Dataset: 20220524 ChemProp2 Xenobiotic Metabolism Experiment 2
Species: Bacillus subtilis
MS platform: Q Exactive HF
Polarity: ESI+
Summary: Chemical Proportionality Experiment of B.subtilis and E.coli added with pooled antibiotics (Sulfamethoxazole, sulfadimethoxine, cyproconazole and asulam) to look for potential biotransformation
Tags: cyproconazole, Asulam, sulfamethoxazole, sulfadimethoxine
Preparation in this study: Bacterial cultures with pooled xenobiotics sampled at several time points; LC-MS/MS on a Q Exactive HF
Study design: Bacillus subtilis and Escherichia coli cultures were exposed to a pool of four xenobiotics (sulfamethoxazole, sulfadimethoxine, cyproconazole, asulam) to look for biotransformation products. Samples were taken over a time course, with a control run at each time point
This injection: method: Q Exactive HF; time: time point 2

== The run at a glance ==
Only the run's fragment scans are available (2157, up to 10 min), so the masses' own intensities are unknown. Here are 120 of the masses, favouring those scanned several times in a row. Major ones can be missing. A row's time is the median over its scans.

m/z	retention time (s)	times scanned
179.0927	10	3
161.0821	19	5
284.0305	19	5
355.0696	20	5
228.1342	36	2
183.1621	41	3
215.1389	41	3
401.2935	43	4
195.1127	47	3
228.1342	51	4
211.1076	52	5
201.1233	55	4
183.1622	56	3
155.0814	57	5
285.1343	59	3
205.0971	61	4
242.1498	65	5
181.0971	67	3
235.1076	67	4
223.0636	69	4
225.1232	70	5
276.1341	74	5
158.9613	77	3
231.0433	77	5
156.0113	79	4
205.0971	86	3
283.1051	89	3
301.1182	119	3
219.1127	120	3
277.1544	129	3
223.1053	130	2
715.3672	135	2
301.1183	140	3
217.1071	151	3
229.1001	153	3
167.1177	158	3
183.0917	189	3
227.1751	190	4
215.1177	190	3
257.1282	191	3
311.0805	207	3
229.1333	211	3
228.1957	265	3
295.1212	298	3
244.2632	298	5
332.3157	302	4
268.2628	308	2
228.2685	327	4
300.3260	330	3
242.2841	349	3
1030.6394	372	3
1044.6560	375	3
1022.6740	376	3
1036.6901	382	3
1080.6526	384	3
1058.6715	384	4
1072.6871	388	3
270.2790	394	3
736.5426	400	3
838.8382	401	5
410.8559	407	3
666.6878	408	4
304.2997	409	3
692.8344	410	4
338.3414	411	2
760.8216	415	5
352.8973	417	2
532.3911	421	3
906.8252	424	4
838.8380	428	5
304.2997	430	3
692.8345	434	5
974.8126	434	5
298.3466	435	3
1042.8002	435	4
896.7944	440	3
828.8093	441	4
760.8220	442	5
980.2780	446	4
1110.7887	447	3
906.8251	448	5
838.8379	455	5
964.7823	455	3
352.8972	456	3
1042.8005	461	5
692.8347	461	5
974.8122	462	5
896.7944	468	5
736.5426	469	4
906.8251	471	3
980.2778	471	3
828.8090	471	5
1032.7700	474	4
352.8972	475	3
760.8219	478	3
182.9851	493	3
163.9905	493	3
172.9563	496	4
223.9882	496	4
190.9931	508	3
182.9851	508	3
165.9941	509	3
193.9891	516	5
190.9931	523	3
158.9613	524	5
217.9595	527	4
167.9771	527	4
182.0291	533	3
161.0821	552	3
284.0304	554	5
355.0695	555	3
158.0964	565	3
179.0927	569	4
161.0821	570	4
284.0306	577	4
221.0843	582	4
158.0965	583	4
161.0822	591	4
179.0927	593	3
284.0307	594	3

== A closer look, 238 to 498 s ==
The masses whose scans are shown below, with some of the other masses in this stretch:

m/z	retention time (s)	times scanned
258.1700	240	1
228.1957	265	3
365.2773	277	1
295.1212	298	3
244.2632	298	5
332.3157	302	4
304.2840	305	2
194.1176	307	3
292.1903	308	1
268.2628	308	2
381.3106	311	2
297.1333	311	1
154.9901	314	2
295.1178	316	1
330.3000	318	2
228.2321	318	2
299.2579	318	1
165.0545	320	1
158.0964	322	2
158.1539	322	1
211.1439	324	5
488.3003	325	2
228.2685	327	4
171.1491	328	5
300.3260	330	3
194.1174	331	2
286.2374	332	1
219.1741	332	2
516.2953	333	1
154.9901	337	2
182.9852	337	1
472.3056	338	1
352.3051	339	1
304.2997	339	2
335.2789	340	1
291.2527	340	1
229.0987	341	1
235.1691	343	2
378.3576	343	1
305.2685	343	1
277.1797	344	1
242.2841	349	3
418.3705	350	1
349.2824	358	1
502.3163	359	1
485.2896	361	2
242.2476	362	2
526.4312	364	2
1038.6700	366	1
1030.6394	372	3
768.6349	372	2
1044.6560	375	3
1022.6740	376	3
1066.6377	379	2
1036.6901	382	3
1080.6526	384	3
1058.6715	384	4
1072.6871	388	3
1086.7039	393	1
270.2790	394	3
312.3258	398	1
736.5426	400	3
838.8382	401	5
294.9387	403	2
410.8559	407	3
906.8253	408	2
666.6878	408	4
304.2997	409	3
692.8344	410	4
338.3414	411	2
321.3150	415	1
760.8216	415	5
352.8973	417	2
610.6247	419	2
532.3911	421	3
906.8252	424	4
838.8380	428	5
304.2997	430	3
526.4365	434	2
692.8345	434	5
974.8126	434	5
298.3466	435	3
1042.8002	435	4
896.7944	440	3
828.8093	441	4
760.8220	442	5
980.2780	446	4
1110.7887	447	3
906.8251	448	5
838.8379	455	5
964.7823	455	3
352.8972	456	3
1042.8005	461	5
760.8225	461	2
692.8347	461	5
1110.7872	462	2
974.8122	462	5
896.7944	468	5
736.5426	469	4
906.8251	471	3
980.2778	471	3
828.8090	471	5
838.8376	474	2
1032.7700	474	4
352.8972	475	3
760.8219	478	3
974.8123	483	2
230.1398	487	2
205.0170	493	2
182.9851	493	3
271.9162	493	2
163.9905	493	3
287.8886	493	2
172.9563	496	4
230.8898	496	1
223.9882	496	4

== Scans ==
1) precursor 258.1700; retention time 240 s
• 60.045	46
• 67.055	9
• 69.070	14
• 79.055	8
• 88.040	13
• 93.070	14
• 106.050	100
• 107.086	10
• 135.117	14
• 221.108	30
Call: The ion is C13H24NO4+.
Annotated peaks:
- 135.117 = C10H15+
- 107.086 = C8H11+
- 106.050 = C3H8NO3+
- 93.070 = C7H9+
- 88.040 = C3H6NO2+
- 79.055 = C6H7+
- 69.070 = C5H9+
- 67.055 = C5H7+
- 60.045 = C2H6NO+

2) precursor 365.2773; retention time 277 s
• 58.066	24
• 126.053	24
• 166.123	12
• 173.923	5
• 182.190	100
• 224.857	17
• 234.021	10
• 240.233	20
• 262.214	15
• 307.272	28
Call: [M+Na]+ of C19H38N2O3; probably Lauramidopropyl betaine, CCCCCCCCCCCC(=O)NCCC[N+](C)(C)CC(=O)[O-] or a near isomer. Likely class: Carboxylic acids and derivatives.
Annotated peaks:
- 307.272 = C17H36N2NaO+ (C2H2O2 lost)
- 262.214 = C15H29NNaO+
- 240.233 = C15H30NO+
- 182.190 = C12H24N+
- 166.123 = C10H16NO+
- 126.053 = C4H9NNaO2+
- 58.066 = C3H8N+

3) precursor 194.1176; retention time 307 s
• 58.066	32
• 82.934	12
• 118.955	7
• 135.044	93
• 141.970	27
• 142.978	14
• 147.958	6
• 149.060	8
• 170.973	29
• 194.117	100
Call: The ion is C11H16NO2+. This scan alone may not settle the call.
Annotated peaks:
- 194.117 = precursor
- 149.060 = C9H9O2+ (C2H7N lost)
- 135.044 = C8H7O2+ (C3H9N lost)
- 58.066 = C3H8N+

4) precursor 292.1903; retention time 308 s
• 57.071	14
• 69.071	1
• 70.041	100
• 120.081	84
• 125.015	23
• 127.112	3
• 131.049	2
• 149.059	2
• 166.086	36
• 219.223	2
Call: [M+H]+ of C17H25NO3; best candidate, uncertain: Phe-C8:0, CCCCCCCC(=O)NC(Cc1ccccc1)C(=O)O. Likely class: Carboxylic acids and derivatives.
Annotated peaks:
- 166.086 = C9H12NO2+
- 120.081 = C8H10N+
- 57.071 = C4H9+
Candidates for C17H25NO3 [M+H]+, with the chance of each:
- 0.67 Phe-C8:0, CCCCCCCC(=O)NC(Cc1ccccc1)C(=O)O
- 0.33 none of these

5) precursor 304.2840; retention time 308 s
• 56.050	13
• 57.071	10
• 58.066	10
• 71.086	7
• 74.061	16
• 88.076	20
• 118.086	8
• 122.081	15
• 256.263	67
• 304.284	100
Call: [M+H]+ of C17H37NO3; a weak lead is N,N-bis(2-hydroxyethyl)tridecan-1-amine oxide, CCCCCCCCCCCCC[N+]([O-])(CCO)CCO or something close to it. Likely class: Organonitrogen compounds.
Annotated peaks:
- 304.284 = precursor
- 256.263 = C16H34NO+ (CH4O2 lost)
- 122.081 = C4H12NO3+
- 118.086 = C5H12NO2+
- 88.076 = C4H10NO+
- 74.061 = C3H8NO+
- 71.086 = C5H11+
- 58.066 = C3H8N+
- 57.071 = C4H9+
- 56.050 = C3H6N+

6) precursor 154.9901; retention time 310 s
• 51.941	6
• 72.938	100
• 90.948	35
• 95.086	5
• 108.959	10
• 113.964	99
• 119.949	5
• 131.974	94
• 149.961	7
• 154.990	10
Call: Reads as inorganic or metal-containing ion.

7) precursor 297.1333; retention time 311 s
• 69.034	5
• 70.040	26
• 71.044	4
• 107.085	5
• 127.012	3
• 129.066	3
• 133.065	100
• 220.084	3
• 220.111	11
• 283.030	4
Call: Ion formula probably C15H21O6+. Another ion of the same compound would help confirm this.
Annotated peaks:
- 133.065 = C9H9O+
- 107.085 = C8H11+
- 69.034 = C4H5O+

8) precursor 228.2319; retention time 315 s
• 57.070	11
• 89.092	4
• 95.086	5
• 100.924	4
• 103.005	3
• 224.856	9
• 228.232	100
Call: Ion formula probably C14H30NO+.

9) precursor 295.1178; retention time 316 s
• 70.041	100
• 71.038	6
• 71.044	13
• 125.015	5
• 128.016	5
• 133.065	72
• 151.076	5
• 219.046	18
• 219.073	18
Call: The ion is C15H19O6+. This scan alone may not settle the call.
Annotated peaks:
- 151.076 = C9H11O2+
- 133.065 = C9H9O+

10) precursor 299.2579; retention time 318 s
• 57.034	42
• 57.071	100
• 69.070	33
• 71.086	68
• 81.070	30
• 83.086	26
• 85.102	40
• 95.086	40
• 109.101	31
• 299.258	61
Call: Tentatively the lipid MG 15:0 (C18H36O4, [M+H-H2O]+).
Annotated peaks:
- 299.258 = precursor
- 109.101 = C8H13+
- 95.086 = C7H11+
- 85.102 = C6H13+
- 83.086 = C6H11+
- 81.070 = C6H9+
- 71.086 = C5H11+
- 69.070 = C5H9+
- 57.071 = C4H9+
- 57.034 = C3H5O+

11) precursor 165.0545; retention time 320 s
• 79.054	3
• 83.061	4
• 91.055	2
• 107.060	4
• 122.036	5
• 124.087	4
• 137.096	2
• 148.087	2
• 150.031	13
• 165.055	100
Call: The ion is C9H9O3+. This scan alone may not settle the call.
Annotated peaks:
- 165.055 = precursor
- 150.031 = C8H6O3+•
- 122.036 = C7H6O2+•
- 91.055 = C7H7+ (C2H2O3 lost)
- 79.054 = C6H7+ (C3H2O3 lost)

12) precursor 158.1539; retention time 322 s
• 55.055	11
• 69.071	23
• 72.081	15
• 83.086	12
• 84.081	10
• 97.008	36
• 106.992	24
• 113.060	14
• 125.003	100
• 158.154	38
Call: C9H20NO+; most likely C9H19NO as [M+H]+. No structure assigned.

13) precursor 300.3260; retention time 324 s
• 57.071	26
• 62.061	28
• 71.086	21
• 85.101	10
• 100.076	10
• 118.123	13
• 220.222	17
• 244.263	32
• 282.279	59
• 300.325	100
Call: C19H42NO+; most likely C19H41NO as [M+H]+. No structure assigned.
Annotated peaks:
- 300.325 = precursor
- 244.263 = C15H34NO+ (C4H8 lost)
- 118.123 = C6H16NO+
- 85.101 = C6H13+
- 71.086 = C5H11+
- 62.061 = C2H8NO+
- 57.071 = C4H9+

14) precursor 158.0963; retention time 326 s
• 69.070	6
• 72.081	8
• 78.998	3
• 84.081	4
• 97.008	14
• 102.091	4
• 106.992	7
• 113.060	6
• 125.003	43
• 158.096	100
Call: Ion formula probably C11H12N+. Possibly formed in the source.

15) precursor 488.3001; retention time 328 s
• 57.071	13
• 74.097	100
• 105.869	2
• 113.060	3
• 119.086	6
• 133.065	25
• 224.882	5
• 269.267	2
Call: Ion formula probably C28H42NO6+. This scan alone may not settle the call.
Annotated peaks:
- 133.065 = C9H9O+
- 119.086 = C9H11+
- 74.097 = C4H12N+
- 57.071 = C4H9+

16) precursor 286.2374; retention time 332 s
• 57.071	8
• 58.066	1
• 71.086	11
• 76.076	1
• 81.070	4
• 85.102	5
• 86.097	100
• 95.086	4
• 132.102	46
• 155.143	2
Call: [M+H]+ of C16H31NO3; a weak lead is 2-(decanoylamino)hexanoic acid, CCCCCCCCCC(=O)NC(CCCC)C(=O)O or something close to it. Likely class: Carboxylic acids and derivatives.
Annotated peaks:
- 132.102 = C6H14NO2+
- 95.086 = C7H11+
- 86.097 = C5H12N+
- 85.102 = C6H13+
- 71.086 = C5H11+
- 57.071 = C4H9+

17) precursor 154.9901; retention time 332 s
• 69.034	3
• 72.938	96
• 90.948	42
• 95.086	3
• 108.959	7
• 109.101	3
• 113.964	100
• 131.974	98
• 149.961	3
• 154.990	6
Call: Reads as inorganic or metal-containing ion.

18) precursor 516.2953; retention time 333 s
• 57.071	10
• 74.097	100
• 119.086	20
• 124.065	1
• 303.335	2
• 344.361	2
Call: Formula candidates: C29H42NO7+ 0.68. If C29H42NO7+: fragments: 119.086 C9H11+, 74.097 C4H12N+, 57.071 C4H9+.

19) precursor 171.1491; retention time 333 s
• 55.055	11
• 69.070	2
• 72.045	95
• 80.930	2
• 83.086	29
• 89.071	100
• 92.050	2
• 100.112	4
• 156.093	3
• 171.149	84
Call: C9H19N2O+; most likely C9H18N2O as [M+H]+. No structure assigned.
Annotated peaks:
- 171.149 = precursor
- 89.071 = C3H9N2O+ (C6H10 lost)
- 83.086 = C6H11+ (C3H8N2O lost)
- 72.045 = C3H6NO+ (C6H13N lost)
- 55.055 = C4H7+
Candidates for C9H18N2O [M+H]+, with the chance of each:
- 0.28 3-Cyclohexyl-1,1-dimethylurea, CN(C)C(=O)NC1CCCCC1
- 0.72 none of these

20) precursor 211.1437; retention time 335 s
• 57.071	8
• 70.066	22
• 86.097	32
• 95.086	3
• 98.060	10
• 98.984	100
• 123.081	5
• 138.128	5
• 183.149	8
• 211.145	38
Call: The ion is C11H19N2O2+.

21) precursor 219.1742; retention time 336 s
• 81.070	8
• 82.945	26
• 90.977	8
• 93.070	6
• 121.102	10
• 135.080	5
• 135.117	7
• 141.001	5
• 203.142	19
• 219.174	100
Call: The ion is C15H23O+.

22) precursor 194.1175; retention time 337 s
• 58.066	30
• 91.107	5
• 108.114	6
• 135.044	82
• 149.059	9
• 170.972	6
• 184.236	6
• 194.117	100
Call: [M]+ of C11H16NO2; best candidate, uncertain: (4-carboxyphenyl)methyl-trimethylazanium, C[N+](C)(C)Cc1ccc(C(=O)O)cc1.
Annotated peaks:
- 194.117 = precursor
- 149.059 = C9H9O2+ (C2H7N lost)
- 135.044 = C8H7O2+ (C3H9N lost)
- 58.066 = C3H8N+
Candidates for C11H16NO2 [M]+, with the chance of each:
- 0.56 (4-carboxyphenyl)methyl-trimethylazanium, C[N+](C)(C)Cc1ccc(C(=O)O)cc1
- 0.06 (3-carboxyphenyl)methyl-trimethylazanium, C[N+](C)(C)Cc1cccc(C(=O)O)c1
- 0.38 none of these

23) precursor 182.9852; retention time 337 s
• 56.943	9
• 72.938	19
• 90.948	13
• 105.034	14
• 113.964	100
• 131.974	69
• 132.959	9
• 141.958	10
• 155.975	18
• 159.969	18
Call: Reads as inorganic or metal-containing ion.

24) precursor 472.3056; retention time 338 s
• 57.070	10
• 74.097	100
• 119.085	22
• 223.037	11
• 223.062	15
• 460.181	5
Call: By mass alone: 119.085 C9H11+, 74.097 C4H12N+, 57.070 C4H9+.

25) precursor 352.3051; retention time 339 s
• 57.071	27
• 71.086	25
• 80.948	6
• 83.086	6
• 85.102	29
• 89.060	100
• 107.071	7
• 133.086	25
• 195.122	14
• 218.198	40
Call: [M+NH4]+ of C18H38O5; a weak lead is 2-[2-[2-(2-decoxyethoxy)ethoxy]ethoxy]ethanol, CCCCCCCCCCOCCOCCOCCOCCO or something close to it. Likely class: Organooxygen compounds.
Annotated peaks:
- 195.122 = C8H19O5+
- 107.071 = C4H11O3+
- 85.102 = C6H13+
- 83.086 = C6H11+
- 71.086 = C5H11+
- 57.071 = C4H9+

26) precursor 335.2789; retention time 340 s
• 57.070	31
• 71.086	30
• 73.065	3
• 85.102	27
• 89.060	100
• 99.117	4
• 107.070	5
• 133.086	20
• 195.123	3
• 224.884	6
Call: Comes out with scan 25, and the two masses fit one molecule, C18H38O5, as [M+NH4]+ there and [M+H]+ here. [M+H]+ of C18H38O5; a weak lead is 2-[2-[2-(2-decoxyethoxy)ethoxy]ethoxy]ethanol, CCCCCCCCCCOCCOCCOCCOCCO or something close to it. Likely class: Organooxygen compounds.
Annotated peaks:
- 107.070 = C4H11O3+
- 99.117 = C7H15+
- 85.102 = C6H13+
- 71.086 = C5H11+
- 57.070 = C4H9+

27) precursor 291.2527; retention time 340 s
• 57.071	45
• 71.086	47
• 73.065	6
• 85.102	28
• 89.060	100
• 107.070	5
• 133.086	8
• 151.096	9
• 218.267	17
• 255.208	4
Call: [M+H]+ of C16H34O4; a weak lead is 2-[2-(2-decoxyethoxy)ethoxy]ethanol, CCCCCCCCCCOCCOCCOCCO or something close to it. Likely class: Organooxygen compounds.
Annotated peaks:
- 151.096 = C6H15O4+
- 107.070 = C4H11O3+
- 85.102 = C6H13+
- 73.065 = C4H9O+
- 71.086 = C5H11+
- 57.071 = C4H9+

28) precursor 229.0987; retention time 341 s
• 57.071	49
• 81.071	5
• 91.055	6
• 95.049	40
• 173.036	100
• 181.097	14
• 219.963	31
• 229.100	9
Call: C11H18O3P+; most likely C11H17O3P as [M+H]+. No structure assigned.
Annotated peaks:
- 229.100 = precursor
- 173.036 = C7H10O3P+ (C4H8 lost)
- 91.055 = C7H7+
- 81.071 = C6H9+
- 57.071 = C4H9+
Candidates for C11H17O3P [M+H]+, with the chance of each:
- 0.10 (4-tert-butylphenoxy)-methylphosphinic acid, CC(C)(C)c1ccc(OP(C)(=O)O)cc1
- 0.05 [butoxy(methyl)phosphoryl]oxybenzene, CCCCOP(C)(=O)Oc1ccccc1
- 0.85 none of these

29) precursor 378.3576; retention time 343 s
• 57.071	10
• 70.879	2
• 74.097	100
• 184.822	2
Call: Ion formula probably C21H48NO4+.
Annotated peaks:
- 57.071 = C4H9+

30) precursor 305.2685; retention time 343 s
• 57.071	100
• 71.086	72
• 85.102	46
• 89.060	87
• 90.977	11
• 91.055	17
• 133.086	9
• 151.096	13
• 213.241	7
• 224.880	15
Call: [M+H]+ of C17H36O4; a weak lead is 2-[2-(2-undecoxyethoxy)ethoxy]ethanol, CCCCCCCCCCCOCCOCCOCCO or something close to it. Likely class: Organooxygen compounds.
Annotated peaks:
- 151.096 = C6H15O4+
- 91.055 = C7H7+
- 85.102 = C6H13+
- 71.086 = C5H11+
- 57.071 = C4H9+

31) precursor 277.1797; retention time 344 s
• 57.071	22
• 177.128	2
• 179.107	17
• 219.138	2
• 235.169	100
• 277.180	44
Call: [M+H]+ of C17H24O3; a weak lead is (2,6-ditert-butyl-4-formylphenyl) acetate, CC(=O)Oc1c(C(C)(C)C)cc(C=O)cc1C(C)(C)C or something close to it.
Annotated peaks:
- 277.180 = precursor
- 235.169 = C15H23O2+ (C2H2O lost)
- 179.107 = C11H15O2+ (C6H10O lost)
- 57.071 = C4H9+
Candidates for C17H24O3 [M+H]+, with the chance of each:
- 0.31 (2,6-ditert-butyl-4-formylphenyl) acetate, CC(=O)Oc1c(C(C)(C)C)cc(C=O)cc1C(C)(C)C
- 0.05 (2,4-ditert-butyl-6-formylphenyl) acetate, CC(=O)Oc1c(C=O)cc(C(C)(C)C)cc1C(C)(C)C
- 0.03 (3,6-ditert-butyl-2-formylphenyl) acetate, CC(=O)Oc1c(C(C)(C)C)ccc(C(C)(C)C)c1C=O
- 0.03 CC(=O)OC=C1C=C(C(C)(C)C)C(=O)C(C(C)(C)C)=C1
- 0.58 none of these

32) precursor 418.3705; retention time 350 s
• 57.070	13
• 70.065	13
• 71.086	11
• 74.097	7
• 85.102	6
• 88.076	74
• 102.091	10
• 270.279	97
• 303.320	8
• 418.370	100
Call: By mass alone: 102.091 C5H12NO+, 88.076 C4H10NO+, 85.102 C6H13+, 74.097 C4H12N+, 70.065 C4H8N+, 57.070 C4H9+.

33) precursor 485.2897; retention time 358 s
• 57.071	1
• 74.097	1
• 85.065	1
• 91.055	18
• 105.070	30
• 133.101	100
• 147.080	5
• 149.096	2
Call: The ion is C29H41O6+.
Annotated peaks:
- 147.080 = C10H11O+
- 133.101 = C10H13+
- 105.070 = C8H9+
- 91.055 = C7H7+

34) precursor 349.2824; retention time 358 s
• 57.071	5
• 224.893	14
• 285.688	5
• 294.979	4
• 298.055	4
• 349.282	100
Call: The ion is C19H38N2NaO2+. Another ion of the same compound would help confirm this.

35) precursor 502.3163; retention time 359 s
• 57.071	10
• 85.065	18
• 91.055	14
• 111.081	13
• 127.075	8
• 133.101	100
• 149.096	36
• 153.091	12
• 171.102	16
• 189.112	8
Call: [M+NH4]+ of C29H40O6, probably CCCc1ccc(C2OC(C(O)CO)C3OC(c4ccc(CCC)cc4)OC(CCC)C3O2)cc1. Likely class: Benzene and substituted derivatives.
Annotated peaks:
- 189.112 = C9H17O4+
- 171.102 = C9H15O3+
- 153.091 = C9H13O2+
- 149.096 = C10H13O+
- 133.101 = C10H13+
- 127.075 = C7H11O2+
- 111.081 = C7H11O+
- 91.055 = C7H7+ benzyl/tropylium
- 85.065 = C5H9O+
- 57.071 = C4H9+
Candidates for C29H40O6 [M+NH4]+, with the chance of each:
- 0.80 CCCc1ccc(C2OC(C(O)CO)C3OC(c4ccc(CCC)cc4)OC(CCC)C3O2)cc1
- 0.20 none of these

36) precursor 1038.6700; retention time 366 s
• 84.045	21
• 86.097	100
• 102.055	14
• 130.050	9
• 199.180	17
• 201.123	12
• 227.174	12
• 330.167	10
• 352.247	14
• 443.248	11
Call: C52H92N7O14+; most likely C52H91N7O14 as [M+H]+. No structure assigned. Likely class: Peptidomimetics.
Annotated peaks:
- 201.123 = C9H17N2O3+
- 199.180 = C11H23N2O+
- 130.050 = C5H8NO3+
- 102.055 = C4H8NO2+
- 86.097 = C5H12N+
- 84.045 = C4H6NO+

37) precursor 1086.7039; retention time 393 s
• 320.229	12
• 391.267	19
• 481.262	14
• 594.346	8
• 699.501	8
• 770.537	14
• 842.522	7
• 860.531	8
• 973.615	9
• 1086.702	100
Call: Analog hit: Surfactin C | CC(C)CCCCCCCCCC1CC(=O)NC(CCC(=O)O)C(=O)NC(CC(C)C)C(=O)NC(CC(C)C)C(=O)NC(C(C)C)C(=O)NC(CC(=O)O)C(=O)NC(CC(C)C)C(=O)NC(CC(C)C)C(=O)O1 | [M+Na]+ | delta +28.0313 | +C2H4. (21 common, 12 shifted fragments) So [M+Na]+ of C55H97N7O13. Reads as C2H4 more (chain two carbons longer, or two methyls).
Annotated peaks:
- 1086.702 = precursor
- 320.229 = C13H30N5O4+

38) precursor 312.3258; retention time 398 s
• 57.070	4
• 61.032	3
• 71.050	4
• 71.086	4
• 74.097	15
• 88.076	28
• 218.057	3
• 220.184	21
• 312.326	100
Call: The ion is C20H42NO+.
Annotated peaks:
- 312.326 = precursor
- 88.076 = C4H10NO+
- 74.097 = C4H12N+
- 71.086 = C5H11+
- 71.050 = C4H7O+
- 57.070 = C4H9+
Candidates for C20H41NO [M+H]+, with the chance of each:
- 0.17 4-hexadecylmorpholine, CCCCCCCCCCCCCCCCN1CCOCC1
- 0.83 none of these

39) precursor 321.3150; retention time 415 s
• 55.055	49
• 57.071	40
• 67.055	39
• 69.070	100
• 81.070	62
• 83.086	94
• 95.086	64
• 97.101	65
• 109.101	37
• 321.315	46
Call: The ion is C22H41O+.
Annotated peaks:
- 321.315 = precursor
- 109.101 = C8H13+
- 97.101 = C7H13+
- 95.086 = C7H11+
- 83.086 = C6H11+
- 81.070 = C6H9+
- 69.070 = C5H9+
- 67.055 = C5H7+
- 57.071 = C4H9+
- 55.055 = C4H7+

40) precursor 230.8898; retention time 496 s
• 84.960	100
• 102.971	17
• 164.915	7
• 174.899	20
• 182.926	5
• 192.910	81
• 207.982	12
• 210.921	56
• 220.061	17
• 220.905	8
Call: Reads as inorganic or metal-containing ion.

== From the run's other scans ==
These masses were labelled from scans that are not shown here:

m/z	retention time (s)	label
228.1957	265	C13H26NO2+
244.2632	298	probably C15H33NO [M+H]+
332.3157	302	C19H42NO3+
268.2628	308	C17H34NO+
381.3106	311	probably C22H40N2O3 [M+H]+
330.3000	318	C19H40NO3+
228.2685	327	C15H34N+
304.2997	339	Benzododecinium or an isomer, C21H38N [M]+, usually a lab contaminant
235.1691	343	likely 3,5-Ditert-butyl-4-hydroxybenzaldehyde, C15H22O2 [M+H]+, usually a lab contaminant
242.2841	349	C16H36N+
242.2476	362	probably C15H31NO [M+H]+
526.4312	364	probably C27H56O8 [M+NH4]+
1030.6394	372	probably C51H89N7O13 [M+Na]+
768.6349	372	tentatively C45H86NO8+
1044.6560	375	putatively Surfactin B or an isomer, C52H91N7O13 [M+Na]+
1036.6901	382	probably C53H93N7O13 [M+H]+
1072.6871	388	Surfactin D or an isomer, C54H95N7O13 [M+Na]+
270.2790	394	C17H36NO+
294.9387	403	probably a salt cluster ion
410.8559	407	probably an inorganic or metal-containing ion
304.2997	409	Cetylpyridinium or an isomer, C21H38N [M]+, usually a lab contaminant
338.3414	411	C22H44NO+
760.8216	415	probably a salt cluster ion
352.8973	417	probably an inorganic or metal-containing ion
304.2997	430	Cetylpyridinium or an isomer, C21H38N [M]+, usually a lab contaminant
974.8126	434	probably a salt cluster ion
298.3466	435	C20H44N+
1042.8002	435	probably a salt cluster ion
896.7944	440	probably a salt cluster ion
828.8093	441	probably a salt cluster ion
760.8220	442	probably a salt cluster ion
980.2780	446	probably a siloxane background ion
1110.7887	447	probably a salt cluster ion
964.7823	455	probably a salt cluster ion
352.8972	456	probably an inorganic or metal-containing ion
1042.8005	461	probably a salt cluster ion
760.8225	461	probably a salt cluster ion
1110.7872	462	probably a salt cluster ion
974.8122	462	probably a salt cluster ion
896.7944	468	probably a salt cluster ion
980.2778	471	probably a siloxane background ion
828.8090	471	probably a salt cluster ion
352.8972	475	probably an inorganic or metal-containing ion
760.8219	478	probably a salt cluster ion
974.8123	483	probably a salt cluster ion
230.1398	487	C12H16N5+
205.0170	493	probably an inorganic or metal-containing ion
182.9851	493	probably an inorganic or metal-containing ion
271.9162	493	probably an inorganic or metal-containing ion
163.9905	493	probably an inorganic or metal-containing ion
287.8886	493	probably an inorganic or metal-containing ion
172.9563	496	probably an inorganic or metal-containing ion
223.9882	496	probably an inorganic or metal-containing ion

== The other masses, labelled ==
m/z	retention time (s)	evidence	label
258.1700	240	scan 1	C13H24NO4+
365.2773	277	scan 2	likely Lauramidopropyl betaine or an isomer, C19H38N2O3 [M+Na]+, usually a lab contaminant
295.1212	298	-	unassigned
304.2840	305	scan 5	tentatively N,N-bis(2-hydroxyethyl)tridecan-1-amine oxide or an isomer, C17H37NO3 [M+H]+, usually a lab contaminant
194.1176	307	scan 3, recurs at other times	probably C11H16NO2+ (perhaps background, or a peak's tail)
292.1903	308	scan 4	tentatively Phe-C8:0, C17H25NO3 [M+H]+
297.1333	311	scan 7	tentatively C15H21O6+
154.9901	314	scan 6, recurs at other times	probably an inorganic or metal-containing ion (perhaps background, or a peak's tail)
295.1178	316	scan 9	probably C15H19O6+
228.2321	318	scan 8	tentatively C14H30NO+
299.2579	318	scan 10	tentatively MG 15:0, C18H36O4 [M+H-H2O]+
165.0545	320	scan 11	probably C9H9O3+
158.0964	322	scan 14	tentatively C11H12N+
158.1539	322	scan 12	probably C9H19NO [M+H]+
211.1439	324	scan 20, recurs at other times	probably C11H19N2O2+ (perhaps background, or a peak's tail)
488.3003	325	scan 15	tentatively C28H42NO6+
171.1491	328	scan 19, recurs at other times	probably C9H18N2O [M+H]+ (perhaps background, or a peak's tail)
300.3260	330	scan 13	probably C19H41NO [M+H]+
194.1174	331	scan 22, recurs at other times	tentatively (4-carboxyphenyl)methyl-trimethylazanium, C11H16NO2 [M]+, usually a lab contaminant (perhaps background, or a peak's tail)
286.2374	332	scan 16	tentatively 2-(decanoylamino)hexanoic acid or an isomer, C16H31NO3 [M+H]+
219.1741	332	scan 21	probably C15H23O+
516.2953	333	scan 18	unassigned
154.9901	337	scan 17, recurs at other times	probably an inorganic or metal-containing ion (perhaps background, or a peak's tail)
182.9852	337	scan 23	probably an inorganic or metal-containing ion
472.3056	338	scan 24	unassigned
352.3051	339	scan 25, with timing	probably [M+NH4]+ of the molecule that gives 335.2789 (C18H38O5), usually a lab contaminant
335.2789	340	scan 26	tentatively 2-[2-[2-(2-decoxyethoxy)ethoxy]ethoxy]ethanol or an isomer, C18H38O5 [M+H]+, usually a lab contaminant
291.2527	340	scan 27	tentatively 2-[2-(2-decoxyethoxy)ethoxy]ethanol or an isomer, C16H34O4 [M+H]+, usually a lab contaminant
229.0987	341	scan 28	probably C11H17O3P [M+H]+
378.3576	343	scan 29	tentatively C21H48NO4+
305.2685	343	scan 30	tentatively 2-[2-(2-undecoxyethoxy)ethoxy]ethanol or an isomer, C17H36O4 [M+H]+, usually a lab contaminant
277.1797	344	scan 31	tentatively (2,6-ditert-butyl-4-formylphenyl) acetate or an isomer, C17H24O3 [M+H]+, usually a lab contaminant
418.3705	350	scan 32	unassigned
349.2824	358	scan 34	probably C19H38N2NaO2+
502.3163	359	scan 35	likely CCCc1ccc(C2OC(C(O)CO)C3OC(c4ccc(CCC)cc4)OC(CCC)C3O2)cc1, C29H40O6 [M+NH4]+
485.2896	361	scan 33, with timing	probably [M+H]+ of the molecule that gives 502.3163 (C29H40O6)
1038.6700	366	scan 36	probably C52H91N7O14 [M+H]+
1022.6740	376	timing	probably [M+H]+ of the molecule that gives 1044.6560 (putatively Surfactin B or an isomer)
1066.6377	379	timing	probably [M+2Na-H]+ of the molecule that gives 1044.6560 (putatively Surfactin B or an isomer)
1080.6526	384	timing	probably [M+2Na-H]+ of the molecule that gives 1036.6901 (C53H93N7O13)
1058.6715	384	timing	probably [M+Na]+ of the molecule that gives 1036.6901 (C53H93N7O13)
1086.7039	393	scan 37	probably C55H97N7O13 [M+Na]+
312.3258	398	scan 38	C20H42NO+
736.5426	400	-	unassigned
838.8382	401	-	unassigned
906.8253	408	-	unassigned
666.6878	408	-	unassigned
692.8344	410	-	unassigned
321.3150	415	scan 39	C22H41O+
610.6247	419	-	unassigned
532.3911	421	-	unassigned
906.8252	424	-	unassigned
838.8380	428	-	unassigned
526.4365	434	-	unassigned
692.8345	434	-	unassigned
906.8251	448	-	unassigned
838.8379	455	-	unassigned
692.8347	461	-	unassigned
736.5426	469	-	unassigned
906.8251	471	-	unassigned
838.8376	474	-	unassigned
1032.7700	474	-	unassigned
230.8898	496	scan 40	probably an inorganic or metal-containing ion

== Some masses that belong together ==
- At 340 s, 2 masses probably come from one molecule, tentatively 2-[2-[2-(2-decoxyethoxy)ethoxy]ethoxy]ethanol or an isomer (C18H38O5), usually a lab contaminant: 335.2789 [M+H]+ and 352.3051 [M+NH4]+.
- At 359 s, 2 masses probably come from one molecule, likely CCCc1ccc(C2OC(C(O)CO)C3OC(c4ccc(CCC)cc4)OC(CCC)C3O2)cc1 (C29H40O6): 502.3163 [M+NH4]+ and 485.2896 [M+H]+.
- At 375 s, 3 masses probably come from one molecule, putatively Surfactin B or an isomer (C52H91N7O13): 1044.6560 [M+Na]+, 1022.6740 [M+H]+ and 1066.6377 [M+2Na-H]+.
- At 382 s, 3 masses probably come from one molecule, C53H93N7O13: 1036.6901 [M+H]+, 1058.6715 [M+Na]+ and 1080.6526 [M+2Na-H]+.